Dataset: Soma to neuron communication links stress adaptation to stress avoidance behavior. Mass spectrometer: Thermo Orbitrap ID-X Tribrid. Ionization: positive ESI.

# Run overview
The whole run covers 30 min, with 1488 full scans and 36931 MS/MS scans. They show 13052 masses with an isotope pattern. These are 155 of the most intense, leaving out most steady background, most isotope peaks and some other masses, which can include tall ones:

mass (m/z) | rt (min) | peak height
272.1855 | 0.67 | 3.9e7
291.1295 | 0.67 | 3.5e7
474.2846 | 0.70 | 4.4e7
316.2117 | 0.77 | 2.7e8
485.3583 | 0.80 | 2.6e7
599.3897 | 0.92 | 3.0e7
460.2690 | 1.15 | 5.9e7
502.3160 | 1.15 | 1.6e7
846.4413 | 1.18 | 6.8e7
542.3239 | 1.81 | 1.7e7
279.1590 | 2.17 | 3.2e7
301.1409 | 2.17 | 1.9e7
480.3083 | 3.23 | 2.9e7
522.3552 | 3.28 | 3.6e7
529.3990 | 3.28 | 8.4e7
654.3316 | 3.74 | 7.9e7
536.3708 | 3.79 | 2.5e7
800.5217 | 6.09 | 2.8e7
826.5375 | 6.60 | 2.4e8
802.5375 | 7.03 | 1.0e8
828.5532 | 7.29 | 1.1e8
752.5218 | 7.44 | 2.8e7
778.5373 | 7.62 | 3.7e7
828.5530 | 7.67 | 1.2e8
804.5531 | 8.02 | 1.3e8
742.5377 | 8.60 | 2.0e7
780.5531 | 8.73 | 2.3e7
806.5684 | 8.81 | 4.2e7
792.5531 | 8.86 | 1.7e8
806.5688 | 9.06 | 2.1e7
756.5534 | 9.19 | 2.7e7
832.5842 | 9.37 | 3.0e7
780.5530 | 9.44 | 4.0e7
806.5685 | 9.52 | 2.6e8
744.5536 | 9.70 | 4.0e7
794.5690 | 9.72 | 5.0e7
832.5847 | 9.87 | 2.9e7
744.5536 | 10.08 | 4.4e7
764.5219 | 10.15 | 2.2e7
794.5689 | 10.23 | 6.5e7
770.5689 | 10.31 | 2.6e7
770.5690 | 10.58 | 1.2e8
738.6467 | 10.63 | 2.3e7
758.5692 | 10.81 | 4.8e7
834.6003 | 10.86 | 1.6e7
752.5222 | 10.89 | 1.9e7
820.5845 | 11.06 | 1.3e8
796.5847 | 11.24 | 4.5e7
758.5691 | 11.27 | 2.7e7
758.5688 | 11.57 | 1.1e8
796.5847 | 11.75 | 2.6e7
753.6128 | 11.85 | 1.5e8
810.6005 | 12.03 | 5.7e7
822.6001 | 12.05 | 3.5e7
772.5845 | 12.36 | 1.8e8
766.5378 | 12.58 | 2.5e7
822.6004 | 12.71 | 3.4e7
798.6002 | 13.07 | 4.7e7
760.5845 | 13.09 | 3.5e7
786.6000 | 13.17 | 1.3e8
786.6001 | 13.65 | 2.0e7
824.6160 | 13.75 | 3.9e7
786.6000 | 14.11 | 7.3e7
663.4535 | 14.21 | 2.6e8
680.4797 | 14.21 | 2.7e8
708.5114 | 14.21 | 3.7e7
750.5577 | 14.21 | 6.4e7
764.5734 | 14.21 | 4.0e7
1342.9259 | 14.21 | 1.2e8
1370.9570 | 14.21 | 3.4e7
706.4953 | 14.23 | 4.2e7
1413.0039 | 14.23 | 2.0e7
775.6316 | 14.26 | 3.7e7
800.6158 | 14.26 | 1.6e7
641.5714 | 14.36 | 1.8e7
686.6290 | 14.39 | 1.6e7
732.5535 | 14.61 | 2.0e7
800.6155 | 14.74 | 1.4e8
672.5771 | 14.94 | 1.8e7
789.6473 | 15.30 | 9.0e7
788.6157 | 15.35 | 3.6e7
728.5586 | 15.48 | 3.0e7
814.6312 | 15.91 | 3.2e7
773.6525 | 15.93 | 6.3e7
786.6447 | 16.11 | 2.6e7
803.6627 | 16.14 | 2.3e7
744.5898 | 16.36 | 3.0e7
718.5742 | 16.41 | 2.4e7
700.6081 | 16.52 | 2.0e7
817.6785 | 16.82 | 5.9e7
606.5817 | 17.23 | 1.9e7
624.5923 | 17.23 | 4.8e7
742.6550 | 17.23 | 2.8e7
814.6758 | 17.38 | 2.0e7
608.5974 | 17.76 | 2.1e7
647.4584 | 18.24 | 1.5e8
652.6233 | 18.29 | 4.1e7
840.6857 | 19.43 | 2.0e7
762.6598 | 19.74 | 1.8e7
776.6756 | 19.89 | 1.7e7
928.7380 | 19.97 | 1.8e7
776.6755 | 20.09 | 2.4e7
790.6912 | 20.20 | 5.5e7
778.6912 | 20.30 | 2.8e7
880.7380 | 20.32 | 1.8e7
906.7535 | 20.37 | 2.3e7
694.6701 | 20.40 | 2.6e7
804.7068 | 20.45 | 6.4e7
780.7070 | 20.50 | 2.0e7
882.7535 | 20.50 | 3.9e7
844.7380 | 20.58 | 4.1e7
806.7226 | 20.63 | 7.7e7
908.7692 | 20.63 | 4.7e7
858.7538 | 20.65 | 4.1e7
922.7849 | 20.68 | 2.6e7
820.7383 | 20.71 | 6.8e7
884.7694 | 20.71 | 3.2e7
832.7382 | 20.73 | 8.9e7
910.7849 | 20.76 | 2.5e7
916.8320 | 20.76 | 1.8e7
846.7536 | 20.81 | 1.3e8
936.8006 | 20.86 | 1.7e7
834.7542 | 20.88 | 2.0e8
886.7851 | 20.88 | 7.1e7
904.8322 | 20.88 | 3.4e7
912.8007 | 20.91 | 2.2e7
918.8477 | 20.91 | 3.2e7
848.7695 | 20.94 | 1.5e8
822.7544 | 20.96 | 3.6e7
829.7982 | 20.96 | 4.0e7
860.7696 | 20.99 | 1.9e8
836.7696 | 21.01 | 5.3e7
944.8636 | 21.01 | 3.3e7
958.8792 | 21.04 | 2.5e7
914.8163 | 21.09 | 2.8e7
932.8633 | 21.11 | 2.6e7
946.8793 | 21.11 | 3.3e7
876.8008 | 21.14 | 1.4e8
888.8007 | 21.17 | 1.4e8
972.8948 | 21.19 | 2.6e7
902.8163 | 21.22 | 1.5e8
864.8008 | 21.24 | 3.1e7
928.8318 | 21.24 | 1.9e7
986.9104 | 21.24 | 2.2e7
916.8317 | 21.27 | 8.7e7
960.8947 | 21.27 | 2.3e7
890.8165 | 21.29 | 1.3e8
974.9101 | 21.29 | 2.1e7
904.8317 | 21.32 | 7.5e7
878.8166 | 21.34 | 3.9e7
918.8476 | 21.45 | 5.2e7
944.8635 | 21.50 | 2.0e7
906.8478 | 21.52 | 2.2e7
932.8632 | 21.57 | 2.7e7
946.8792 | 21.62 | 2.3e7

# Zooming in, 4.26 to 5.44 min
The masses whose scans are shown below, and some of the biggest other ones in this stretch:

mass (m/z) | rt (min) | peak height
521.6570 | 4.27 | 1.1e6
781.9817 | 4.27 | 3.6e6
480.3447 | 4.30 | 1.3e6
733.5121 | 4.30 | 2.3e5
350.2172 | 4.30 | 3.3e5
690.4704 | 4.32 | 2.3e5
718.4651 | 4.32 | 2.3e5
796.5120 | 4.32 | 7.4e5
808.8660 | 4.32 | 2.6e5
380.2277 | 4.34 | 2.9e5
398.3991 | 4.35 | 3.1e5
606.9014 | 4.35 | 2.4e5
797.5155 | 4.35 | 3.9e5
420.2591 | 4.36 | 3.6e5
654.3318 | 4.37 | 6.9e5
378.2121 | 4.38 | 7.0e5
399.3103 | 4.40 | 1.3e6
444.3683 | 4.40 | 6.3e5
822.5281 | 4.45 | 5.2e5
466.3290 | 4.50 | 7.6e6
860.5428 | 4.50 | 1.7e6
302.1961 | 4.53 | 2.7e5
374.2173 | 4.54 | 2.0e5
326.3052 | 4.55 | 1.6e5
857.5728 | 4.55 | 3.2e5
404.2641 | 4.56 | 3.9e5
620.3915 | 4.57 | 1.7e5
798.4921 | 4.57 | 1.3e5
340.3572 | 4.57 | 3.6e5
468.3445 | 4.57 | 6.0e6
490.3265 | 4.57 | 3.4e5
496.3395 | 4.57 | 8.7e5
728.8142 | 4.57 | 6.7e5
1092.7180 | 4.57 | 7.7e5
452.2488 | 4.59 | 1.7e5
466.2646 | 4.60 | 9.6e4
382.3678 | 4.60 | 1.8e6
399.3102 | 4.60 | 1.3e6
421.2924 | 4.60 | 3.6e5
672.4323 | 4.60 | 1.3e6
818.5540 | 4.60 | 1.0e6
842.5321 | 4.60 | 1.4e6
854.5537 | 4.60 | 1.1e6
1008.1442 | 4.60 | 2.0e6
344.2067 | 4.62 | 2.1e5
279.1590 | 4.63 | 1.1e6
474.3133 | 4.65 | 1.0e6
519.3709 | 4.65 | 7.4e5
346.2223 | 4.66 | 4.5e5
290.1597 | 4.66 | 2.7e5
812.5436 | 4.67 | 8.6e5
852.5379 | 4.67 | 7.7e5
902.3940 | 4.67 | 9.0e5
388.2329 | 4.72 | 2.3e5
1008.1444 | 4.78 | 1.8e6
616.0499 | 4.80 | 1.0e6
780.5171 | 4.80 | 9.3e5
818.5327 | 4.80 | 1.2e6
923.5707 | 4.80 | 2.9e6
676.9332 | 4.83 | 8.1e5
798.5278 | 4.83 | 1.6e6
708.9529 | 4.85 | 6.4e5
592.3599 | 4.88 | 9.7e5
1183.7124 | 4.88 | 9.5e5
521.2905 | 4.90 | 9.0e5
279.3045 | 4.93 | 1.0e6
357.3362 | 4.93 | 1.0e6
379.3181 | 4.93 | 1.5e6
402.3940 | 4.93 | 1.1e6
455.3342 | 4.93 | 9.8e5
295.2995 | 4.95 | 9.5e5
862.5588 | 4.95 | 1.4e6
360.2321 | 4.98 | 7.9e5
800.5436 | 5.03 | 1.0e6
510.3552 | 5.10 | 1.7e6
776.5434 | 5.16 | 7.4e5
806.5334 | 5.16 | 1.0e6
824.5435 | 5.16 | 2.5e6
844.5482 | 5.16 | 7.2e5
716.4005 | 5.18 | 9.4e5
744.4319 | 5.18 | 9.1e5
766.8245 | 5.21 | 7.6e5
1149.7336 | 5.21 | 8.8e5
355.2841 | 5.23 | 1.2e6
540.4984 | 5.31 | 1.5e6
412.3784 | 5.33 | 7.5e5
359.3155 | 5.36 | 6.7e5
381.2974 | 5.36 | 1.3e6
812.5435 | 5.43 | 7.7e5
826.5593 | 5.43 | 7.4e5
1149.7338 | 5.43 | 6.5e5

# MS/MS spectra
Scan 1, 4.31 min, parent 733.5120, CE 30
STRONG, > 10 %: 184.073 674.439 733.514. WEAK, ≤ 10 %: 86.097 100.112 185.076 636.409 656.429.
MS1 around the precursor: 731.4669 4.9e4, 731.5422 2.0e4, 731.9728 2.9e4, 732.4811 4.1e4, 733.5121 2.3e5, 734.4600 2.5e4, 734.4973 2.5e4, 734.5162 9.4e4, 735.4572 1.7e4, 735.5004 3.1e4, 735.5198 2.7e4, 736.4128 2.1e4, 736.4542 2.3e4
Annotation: Losses from the precursor: C3H9N to 674.439. Tentative formulas, best first: C38H74N2O9P+, score 0.82. Top candidate: [M+H]+ of C38H73N2O9P. Under C38H74N2O9P+: fragments: 674.439 C35H65NO9P+, 656.429 C35H63NO8P+, 184.073 C5H15NO4P+, 100.112 C6H14N+, 86.097 C5H12N+.

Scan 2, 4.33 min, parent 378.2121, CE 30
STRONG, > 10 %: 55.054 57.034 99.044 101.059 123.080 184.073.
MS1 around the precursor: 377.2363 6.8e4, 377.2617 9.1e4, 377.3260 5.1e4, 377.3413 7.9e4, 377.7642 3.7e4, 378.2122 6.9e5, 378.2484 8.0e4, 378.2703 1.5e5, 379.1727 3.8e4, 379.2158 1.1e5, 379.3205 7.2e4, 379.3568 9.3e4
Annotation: By mass alone: 101.059 C5H9O2+, 99.044 C5H7O2+, 57.034 C3H5O+, 55.054 C4H7+.

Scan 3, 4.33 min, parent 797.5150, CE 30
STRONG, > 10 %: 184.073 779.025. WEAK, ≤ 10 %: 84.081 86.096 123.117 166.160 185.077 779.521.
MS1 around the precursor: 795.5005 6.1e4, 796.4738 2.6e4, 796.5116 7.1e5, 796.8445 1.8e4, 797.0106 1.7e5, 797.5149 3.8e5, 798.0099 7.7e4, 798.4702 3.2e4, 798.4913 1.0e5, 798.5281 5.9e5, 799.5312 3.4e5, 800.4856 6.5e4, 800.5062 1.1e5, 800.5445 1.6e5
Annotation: A weak lead: PS 37:5, C43H74NO10P, [M+H]+. What was isolated is the M+1 isotope of that ion. Confidence 0.67.

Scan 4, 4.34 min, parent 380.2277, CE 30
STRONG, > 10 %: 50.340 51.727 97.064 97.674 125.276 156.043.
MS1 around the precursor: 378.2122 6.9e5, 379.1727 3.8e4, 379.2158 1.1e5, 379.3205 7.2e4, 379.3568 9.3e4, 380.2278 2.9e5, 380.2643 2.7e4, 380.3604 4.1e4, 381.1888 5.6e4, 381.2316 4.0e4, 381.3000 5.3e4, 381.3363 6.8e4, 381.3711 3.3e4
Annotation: Best ion formula, uncertain: C17H34NO8+. Another ion of the same compound would help confirm this. Much of the strong signal is not assigned to this ion.

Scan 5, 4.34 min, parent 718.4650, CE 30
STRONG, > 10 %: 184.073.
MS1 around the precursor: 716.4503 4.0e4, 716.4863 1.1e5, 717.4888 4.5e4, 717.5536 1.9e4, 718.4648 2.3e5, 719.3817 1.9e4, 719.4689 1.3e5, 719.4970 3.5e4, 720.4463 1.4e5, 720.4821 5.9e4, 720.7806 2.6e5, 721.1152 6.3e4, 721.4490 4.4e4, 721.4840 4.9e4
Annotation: Best ion formula, uncertain: C37H69NO10P+. Another ion of the same compound would help confirm this. Confidence 0.85.
Peaks: 184.073 C5H15NO4P+

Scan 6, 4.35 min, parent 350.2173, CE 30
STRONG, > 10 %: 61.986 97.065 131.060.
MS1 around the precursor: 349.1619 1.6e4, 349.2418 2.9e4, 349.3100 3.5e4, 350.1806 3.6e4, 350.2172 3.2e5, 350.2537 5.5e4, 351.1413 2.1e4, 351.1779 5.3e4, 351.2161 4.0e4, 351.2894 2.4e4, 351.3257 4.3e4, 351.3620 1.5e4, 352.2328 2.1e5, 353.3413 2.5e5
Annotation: Best ion formula, uncertain: C16H32NO7+. Another ion of the same compound would help confirm this.

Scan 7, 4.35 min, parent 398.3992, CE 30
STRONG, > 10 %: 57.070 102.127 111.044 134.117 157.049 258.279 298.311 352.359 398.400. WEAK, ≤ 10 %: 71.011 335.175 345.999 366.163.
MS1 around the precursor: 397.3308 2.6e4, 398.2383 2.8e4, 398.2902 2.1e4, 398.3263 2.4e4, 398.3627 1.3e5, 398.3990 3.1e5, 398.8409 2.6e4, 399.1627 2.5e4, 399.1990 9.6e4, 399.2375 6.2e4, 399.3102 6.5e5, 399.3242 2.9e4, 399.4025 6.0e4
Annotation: Best ion formula, uncertain: C25H52NO2+. The spectrum may be mixed.

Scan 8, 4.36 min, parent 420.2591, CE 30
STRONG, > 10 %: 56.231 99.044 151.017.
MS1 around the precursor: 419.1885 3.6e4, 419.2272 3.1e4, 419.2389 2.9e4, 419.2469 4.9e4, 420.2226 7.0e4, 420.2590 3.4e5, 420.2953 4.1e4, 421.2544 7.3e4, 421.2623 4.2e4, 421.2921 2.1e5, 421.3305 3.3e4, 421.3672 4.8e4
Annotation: Best ion formula, uncertain: C20H38NO8+. This scan alone may not settle the call. Confidence 0.69.
Peaks: 99.044 C5H7O2+

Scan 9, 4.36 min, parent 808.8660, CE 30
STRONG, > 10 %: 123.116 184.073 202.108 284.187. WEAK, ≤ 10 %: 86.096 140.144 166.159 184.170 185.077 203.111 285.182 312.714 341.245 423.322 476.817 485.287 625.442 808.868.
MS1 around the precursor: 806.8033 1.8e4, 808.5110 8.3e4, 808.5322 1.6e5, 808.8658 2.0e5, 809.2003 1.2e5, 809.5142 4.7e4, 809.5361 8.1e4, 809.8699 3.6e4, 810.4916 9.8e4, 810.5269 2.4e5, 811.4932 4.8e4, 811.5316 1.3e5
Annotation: By mass alone: 166.159 C11H20N+, 123.116 C9H15+, 86.096 C5H12N+. The spectrum may be mixed.

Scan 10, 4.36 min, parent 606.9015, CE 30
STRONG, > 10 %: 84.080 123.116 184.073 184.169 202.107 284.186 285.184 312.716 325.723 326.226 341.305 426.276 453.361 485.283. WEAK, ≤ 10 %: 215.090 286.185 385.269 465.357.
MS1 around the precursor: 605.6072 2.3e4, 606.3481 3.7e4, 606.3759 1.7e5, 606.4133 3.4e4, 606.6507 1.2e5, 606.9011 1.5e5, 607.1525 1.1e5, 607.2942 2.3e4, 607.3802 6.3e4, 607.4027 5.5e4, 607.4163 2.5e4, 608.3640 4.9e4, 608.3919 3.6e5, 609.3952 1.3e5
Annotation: By mass alone: 123.116 C9H15+, 84.080 C5H10N+. Commonly read as 84.080 (lysine or pipecolate immonium), though other structures fit. The spectrum may be mixed.

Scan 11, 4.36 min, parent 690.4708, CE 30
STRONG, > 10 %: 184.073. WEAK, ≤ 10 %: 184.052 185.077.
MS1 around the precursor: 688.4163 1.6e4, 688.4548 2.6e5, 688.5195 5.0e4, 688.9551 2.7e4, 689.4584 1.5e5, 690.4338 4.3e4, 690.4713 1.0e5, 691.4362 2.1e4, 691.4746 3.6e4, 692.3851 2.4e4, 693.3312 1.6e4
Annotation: A weak lead: PS 30:0, C36H70NO10P, [M+H-H2O]+. Confidence 0.52.
Peaks: 184.073 C5H15NO4P+

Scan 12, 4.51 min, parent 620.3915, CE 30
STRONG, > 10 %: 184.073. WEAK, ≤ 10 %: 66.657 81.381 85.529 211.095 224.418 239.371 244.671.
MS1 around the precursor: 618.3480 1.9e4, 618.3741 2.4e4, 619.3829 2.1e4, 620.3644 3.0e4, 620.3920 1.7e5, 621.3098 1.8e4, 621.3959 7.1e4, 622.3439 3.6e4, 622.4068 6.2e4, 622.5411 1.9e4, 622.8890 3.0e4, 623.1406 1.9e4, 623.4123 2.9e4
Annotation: Best ion formula, uncertain: C31H59NO9P+.
Peaks: 184.073 C5H15NO4P+ | 211.095 C11H15O4+

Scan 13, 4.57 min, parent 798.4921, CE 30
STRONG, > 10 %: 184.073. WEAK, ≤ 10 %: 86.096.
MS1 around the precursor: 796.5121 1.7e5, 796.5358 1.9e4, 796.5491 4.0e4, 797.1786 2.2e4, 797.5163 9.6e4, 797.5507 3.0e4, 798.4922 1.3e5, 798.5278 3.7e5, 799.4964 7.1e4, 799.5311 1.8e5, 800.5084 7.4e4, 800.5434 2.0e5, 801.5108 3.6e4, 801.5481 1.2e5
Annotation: Best ion formula, uncertain: C42H73NO11P+. Confidence 0.70. The spectrum may be mixed.
Peaks: 184.073 C5H15NO4P+

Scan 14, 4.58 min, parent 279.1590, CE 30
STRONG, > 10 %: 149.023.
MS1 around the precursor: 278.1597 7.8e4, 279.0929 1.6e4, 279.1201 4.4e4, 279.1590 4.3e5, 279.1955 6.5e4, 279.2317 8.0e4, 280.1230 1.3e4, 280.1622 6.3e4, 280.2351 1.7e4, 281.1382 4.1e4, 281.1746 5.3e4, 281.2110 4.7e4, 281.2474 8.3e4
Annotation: Ion formula C16H23O4+; adduct and structure open. This scan alone may not settle the call. Confidence 0.98.
Peaks: 149.023 C8H5O3+
Candidates for C16H22O4 [M+H]+, with the chance of each: Diisobutyl phthalate, CC(C)COC(=O)c1ccccc1C(=O)OCC(C)C (23%) | Dibutyl phthalate, CCCCOC(=O)c1ccccc1C(=O)OCCCC (9%) | Octyl hydrogen phthalate, CCCCCCCCOC(=O)c1ccccc1C(=O)O (3%) | none of these (65%)

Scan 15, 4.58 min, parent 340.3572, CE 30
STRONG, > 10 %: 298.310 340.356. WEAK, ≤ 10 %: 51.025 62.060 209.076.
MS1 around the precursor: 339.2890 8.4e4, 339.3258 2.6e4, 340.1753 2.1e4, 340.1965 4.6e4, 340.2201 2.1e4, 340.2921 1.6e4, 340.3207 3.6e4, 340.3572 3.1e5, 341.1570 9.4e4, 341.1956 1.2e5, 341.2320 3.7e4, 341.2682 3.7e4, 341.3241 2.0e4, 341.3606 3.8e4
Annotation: Ion formula C22H46NO+; adduct and structure open. Confidence 0.98.
Peaks: 62.060 C2H8NO+ | 298.310 C19H40NO+ (C3H6 lost) | 340.356 C22H46NO+ (precursor)

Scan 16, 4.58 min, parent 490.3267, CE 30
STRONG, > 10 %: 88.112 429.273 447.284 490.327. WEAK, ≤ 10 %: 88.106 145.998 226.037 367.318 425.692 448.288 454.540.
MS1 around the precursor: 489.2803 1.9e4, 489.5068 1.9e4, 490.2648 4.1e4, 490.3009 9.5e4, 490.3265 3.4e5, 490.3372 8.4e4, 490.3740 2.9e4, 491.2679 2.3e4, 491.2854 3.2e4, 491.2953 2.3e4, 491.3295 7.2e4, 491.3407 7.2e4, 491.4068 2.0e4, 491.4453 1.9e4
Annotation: Probably LPE O-18:0, C23H50NO6P, as [M+Na]+. Confidence 0.81.
Peaks: 88.112 C5H14N+ | 145.998 C2H6NNaO3P+ | 367.318 C21H44NaO3+ | 429.273 C21H43NaO5P+ (C2H7NO lost) | 447.284 C21H45NaO6P+ (C2H5N lost) | 490.327 C23H50NNaO6P+ (precursor)

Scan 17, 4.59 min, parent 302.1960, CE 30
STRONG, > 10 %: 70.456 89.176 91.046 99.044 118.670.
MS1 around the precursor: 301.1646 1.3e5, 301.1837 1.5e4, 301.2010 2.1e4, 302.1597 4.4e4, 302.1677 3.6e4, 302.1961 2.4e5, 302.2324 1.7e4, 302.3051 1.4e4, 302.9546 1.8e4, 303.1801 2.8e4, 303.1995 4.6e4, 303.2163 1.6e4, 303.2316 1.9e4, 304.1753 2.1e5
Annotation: Best ion formula, uncertain: C15H28NO5+. This scan alone may not settle the call. Much of the strong signal is not assigned to this ion.

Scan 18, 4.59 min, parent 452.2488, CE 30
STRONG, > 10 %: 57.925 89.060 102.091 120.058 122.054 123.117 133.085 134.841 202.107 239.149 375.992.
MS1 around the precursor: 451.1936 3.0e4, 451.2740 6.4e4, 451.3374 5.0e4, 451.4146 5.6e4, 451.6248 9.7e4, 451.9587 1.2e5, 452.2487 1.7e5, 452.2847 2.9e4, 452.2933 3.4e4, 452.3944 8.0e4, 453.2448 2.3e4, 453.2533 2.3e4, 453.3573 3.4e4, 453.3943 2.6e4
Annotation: By mass alone: 133.085 C6H13O3+, 102.091 C5H12NO+, 89.060 C4H9O2+. Commonly read as 133.085 (polyethylene glycol unit), 89.060 (polyethylene glycol unit), though other structures fit. The spectrum may be mixed.

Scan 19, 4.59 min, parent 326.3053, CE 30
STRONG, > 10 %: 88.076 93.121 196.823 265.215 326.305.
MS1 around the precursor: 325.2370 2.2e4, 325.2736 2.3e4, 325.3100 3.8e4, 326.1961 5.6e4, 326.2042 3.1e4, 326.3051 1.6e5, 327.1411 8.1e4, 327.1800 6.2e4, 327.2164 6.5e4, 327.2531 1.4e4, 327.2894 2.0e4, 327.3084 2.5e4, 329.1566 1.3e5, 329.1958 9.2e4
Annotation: Ion formula C20H40NO2+; adduct and structure open.

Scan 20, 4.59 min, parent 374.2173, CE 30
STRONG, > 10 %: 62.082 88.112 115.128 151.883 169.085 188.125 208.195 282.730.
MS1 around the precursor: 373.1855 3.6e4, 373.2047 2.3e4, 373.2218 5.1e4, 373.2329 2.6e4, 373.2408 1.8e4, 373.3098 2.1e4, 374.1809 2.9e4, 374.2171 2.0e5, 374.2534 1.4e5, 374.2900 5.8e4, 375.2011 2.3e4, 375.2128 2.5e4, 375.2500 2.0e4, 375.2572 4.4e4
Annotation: Best ion formula, uncertain: C18H32NO7+. This scan alone may not settle the call. Much of the strong signal is not assigned to this ion. The spectrum may be mixed.

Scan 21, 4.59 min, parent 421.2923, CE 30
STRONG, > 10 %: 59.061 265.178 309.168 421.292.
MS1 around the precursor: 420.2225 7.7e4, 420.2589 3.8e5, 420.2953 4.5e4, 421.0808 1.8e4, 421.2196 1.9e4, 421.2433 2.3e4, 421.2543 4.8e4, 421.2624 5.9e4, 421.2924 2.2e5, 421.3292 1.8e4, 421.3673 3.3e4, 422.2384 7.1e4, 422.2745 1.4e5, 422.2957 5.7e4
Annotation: Best ion formula, uncertain: C23H42NaO5+. Another ion of the same compound would help confirm this.

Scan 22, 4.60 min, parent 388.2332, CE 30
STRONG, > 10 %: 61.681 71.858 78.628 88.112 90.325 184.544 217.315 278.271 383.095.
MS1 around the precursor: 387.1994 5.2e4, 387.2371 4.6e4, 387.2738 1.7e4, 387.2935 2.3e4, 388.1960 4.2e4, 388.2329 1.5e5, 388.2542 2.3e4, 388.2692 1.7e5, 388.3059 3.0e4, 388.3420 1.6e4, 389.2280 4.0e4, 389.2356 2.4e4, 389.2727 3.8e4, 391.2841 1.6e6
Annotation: Best ion formula, uncertain: C19H34NO7+. Another ion of the same compound would help confirm this. Much of the strong signal is not assigned to this ion. The spectrum may be mixed.

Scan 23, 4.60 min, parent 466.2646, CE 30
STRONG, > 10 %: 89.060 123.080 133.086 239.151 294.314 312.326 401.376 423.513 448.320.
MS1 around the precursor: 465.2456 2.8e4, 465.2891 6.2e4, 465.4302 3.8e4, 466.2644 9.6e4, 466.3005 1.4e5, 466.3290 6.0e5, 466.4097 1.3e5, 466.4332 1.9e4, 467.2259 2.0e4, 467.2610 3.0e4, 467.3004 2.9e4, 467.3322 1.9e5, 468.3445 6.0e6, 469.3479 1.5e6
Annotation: By mass alone: 133.086 C6H13O3+, 123.080 C8H11O+, 89.060 C4H9O2+. Commonly read as 89.060 (polyethylene glycol unit), though other structures fit. The spectrum may be mixed.

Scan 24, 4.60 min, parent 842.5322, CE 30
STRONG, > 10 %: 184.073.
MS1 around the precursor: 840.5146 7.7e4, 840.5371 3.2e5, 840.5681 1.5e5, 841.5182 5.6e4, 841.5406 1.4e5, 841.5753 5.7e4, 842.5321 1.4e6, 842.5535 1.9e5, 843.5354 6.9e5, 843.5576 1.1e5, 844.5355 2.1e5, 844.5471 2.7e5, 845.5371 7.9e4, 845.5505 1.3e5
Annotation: Best ion formula, uncertain: C46H78NNaO9P+. Another ion of the same compound would help confirm this. Confidence 0.80.

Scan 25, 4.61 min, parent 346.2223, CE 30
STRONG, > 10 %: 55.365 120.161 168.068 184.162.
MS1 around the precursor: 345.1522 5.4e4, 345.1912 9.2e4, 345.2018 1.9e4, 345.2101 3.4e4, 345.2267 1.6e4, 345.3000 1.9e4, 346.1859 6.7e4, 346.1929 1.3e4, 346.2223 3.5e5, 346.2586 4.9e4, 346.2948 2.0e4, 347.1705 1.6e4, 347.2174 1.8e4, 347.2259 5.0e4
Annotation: Best ion formula, uncertain: C17H32NO6+. This scan alone may not settle the call. Much of the strong signal is not assigned to this ion.

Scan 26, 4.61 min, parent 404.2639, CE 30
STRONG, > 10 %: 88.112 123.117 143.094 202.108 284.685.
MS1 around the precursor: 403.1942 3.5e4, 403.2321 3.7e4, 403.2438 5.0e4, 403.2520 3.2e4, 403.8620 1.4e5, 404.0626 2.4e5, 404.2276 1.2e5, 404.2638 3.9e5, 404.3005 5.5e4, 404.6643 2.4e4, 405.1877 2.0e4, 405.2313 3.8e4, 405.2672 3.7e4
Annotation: Best ion formula, uncertain: C20H38NO7+. This scan alone may not settle the call. Confidence 0.88. The spectrum may be mixed.
Peaks: 88.112 C5H14N+ | 123.117 C9H15+

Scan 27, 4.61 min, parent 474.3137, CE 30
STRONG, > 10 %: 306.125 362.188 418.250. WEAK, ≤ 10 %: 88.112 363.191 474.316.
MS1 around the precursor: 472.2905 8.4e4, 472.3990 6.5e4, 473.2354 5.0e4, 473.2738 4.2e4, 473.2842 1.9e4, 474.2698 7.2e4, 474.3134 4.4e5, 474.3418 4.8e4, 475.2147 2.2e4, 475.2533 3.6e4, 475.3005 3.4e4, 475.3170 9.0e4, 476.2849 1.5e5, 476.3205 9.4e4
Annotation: Best ion formula, uncertain: C28H45NO3P+. Confidence 0.72.
Peaks: 88.112 C5H14N+ | 306.125 C16H21NO3P+ | 362.188 C20H29NO3P+ | 418.250 C24H37NO3P+ (C4H8 lost) | 474.316 C28H45NO3P+ (precursor)
Candidates for C28H44NO3P [M+H]+, with the chance of each: CC(C)(C)c1ccc(OP(N)(=O)Oc2ccc(C(C)(C)C)cc2C(C)(C)C)c(C(C)(C)C)c1 (in silico) (18%) | none of these (82%)

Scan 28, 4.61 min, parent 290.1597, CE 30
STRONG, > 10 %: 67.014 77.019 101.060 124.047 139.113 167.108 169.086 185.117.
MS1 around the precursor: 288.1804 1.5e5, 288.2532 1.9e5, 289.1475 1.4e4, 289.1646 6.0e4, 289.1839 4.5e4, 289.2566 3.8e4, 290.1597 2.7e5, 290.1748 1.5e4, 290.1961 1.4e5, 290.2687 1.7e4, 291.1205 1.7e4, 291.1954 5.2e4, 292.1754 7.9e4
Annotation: Ion C13H24NO6+, likely [M+NH4]+ of C13H20O6; structure open. This scan alone may not settle the call. Confidence 0.86.
Peaks: 101.060 C5H9O2+ | 169.086 C9H13O3+ | 185.117 C10H17O3+
Candidates for C13H20O6 [M+NH4]+, with the chance of each: 6,8-dioxotridecanedioic acid, O=C(O)CCCCC(=O)CC(=O)CCCCC(=O)O (4%) | CCC1CC(=O)OC(C)CC(=O)OC(C)CC(=O)O1 (3%) | CC(C)(CC(=O)CC(=O)CC(C)(C)C(=O)O)C(=O)O (in silico) (3%) | none of these (90%)

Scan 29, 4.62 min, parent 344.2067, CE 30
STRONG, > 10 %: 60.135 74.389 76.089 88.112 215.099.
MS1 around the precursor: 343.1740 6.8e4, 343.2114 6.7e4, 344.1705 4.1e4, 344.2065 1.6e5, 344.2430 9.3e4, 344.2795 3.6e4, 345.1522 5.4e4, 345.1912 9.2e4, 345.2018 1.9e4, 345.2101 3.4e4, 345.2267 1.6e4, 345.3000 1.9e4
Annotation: Best ion formula, uncertain: C17H30NO6+. This scan alone may not settle the call. Much of the strong signal is not assigned to this ion. The spectrum may be mixed.

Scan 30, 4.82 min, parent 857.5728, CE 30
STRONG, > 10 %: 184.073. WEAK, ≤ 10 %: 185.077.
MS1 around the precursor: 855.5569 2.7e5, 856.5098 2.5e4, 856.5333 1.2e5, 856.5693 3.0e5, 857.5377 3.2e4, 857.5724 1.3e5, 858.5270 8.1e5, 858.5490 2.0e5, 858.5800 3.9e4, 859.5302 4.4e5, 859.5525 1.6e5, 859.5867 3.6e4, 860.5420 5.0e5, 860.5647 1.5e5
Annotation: Best ion formula, uncertain: C46H83NO11P+. What was isolated is the M+1 isotope of that ion. Confidence 0.73.

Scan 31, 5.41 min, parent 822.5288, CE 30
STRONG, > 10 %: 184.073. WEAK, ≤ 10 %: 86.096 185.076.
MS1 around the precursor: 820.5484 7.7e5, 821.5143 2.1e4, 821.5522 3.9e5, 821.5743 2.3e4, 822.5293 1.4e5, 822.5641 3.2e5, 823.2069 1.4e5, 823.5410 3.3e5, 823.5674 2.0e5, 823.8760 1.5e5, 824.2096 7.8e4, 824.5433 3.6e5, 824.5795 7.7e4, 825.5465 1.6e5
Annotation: Best ion formula, uncertain: C45H77NO10P+. The spectrum may be mixed.
Peaks: 86.096 C5H12N+ | 184.073 C5H15NO4P+

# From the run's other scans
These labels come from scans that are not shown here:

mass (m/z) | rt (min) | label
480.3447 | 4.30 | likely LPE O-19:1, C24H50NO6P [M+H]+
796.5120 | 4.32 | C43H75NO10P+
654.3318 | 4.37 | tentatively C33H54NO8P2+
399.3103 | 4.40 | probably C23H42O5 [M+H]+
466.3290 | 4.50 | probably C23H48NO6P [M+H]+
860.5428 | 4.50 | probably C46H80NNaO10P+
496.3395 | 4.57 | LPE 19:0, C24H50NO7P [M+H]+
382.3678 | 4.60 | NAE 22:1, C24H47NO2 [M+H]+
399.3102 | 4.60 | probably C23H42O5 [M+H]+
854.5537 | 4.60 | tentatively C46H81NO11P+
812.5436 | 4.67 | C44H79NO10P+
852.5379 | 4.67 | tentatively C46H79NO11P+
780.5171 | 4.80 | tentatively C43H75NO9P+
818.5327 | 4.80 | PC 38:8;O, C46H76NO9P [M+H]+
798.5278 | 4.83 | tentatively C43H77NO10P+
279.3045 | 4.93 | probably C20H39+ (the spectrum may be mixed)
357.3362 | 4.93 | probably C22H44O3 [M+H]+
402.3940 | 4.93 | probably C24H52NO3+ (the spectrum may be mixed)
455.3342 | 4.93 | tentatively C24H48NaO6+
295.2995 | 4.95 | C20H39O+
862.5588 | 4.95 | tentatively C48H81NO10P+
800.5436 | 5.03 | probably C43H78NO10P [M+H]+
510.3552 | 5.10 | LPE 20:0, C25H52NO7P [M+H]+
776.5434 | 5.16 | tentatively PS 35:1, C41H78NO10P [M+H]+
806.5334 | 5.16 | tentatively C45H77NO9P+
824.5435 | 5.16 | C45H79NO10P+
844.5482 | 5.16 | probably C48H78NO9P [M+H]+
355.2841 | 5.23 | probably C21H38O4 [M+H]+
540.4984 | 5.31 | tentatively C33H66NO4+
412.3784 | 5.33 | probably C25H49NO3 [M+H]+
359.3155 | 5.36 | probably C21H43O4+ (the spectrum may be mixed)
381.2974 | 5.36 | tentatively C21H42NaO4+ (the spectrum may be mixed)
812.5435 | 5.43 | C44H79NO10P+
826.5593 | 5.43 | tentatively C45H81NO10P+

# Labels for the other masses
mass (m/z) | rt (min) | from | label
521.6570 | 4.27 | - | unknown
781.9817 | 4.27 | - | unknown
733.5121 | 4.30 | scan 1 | unknown
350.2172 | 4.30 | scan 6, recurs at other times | tentatively C16H32NO7+ (perhaps background, or a peak's tail)
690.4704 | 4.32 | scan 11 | tentatively PS 30:0, C36H70NO10P [M+H-H2O]+
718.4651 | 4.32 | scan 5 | tentatively C37H69NO10P+
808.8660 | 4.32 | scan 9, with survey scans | probably an isotope peak of 808.5320
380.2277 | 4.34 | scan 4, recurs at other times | tentatively C17H34NO8+ (the spectrum may be mixed) (perhaps background, or a peak's tail)
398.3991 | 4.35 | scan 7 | tentatively C25H52NO2+ (the spectrum may be mixed)
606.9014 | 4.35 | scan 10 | unknown
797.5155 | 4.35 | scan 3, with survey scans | probably an isotope peak of 796.5120
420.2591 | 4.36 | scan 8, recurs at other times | tentatively C20H38NO8+ (perhaps background, or a peak's tail)
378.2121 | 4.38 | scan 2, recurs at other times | unknown (perhaps background, or a peak's tail)
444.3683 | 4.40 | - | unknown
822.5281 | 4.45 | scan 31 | tentatively C45H77NO10P+ (the spectrum may be mixed)
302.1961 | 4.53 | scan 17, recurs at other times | tentatively C15H28NO5+ (the spectrum may be mixed) (perhaps background, or a peak's tail)
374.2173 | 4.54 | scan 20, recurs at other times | tentatively C18H32NO7+ (the spectrum may be mixed) (perhaps background, or a peak's tail)
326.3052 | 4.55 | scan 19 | probably C20H40NO2+
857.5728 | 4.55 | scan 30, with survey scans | probably an isotope peak of 856.5684
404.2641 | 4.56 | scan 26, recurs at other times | tentatively C20H38NO7+ (the spectrum may be mixed) (perhaps background, or a peak's tail)
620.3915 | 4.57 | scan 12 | tentatively C31H59NO9P+
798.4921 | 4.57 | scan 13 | tentatively C42H73NO11P+ (the spectrum may be mixed)
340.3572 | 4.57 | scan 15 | C22H46NO+
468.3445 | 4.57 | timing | probably [M+H]+ of the molecule that gives 490.3265 (likely LPE O-18:0)
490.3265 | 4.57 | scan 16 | likely LPE O-18:0, C23H50NO6P [M+Na]+
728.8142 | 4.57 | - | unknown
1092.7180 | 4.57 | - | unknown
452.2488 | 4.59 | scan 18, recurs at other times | unknown (perhaps background, or a peak's tail)
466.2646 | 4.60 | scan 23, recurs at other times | unknown (perhaps background, or a peak's tail)
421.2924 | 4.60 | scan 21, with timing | probably [M+Na]+ of the molecule that gives 399.3102 (C23H42O5)
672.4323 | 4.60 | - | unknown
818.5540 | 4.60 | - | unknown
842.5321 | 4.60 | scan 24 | tentatively C46H78NNaO9P+
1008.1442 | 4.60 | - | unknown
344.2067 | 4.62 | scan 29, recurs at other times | tentatively C17H30NO6+ (the spectrum may be mixed) (perhaps background, or a peak's tail)
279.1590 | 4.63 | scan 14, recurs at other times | probably C16H23O4+ (perhaps background, or a peak's tail)
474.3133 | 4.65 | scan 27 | tentatively C28H45NO3P+
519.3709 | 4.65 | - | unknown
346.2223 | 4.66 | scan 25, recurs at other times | tentatively C17H32NO6+ (the spectrum may be mixed) (perhaps background, or a peak's tail)
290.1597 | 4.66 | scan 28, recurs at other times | probably C13H20O6 [M+NH4]+ (perhaps background, or a peak's tail)
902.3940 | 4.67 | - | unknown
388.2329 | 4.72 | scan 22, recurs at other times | tentatively C19H34NO7+ (the spectrum may be mixed) (perhaps background, or a peak's tail)
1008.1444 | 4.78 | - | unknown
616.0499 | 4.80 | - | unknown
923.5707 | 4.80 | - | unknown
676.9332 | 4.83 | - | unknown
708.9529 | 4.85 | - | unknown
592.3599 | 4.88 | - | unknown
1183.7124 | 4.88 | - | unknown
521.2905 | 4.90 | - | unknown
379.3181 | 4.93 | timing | probably [M+Na]+ of the molecule that gives 357.3362 (C22H44O3)
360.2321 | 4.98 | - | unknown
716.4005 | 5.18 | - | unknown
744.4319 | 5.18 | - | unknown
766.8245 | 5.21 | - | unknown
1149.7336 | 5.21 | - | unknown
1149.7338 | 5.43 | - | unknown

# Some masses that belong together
- At 4.57 min, 2 masses probably come from one molecule, likely LPE O-18:0 (C23H50NO6P): 490.3265 [M+Na]+ and 468.3445 [M+H]+.
- At 4.60 min, 2 masses probably come from one molecule, C23H42O5: 399.3102 [M+H]+ and 421.2924 [M+Na]+.
- At 4.93 min, 2 masses probably come from one molecule, C22H44O3: 357.3362 [M+H]+ and 379.3181 [M+Na]+.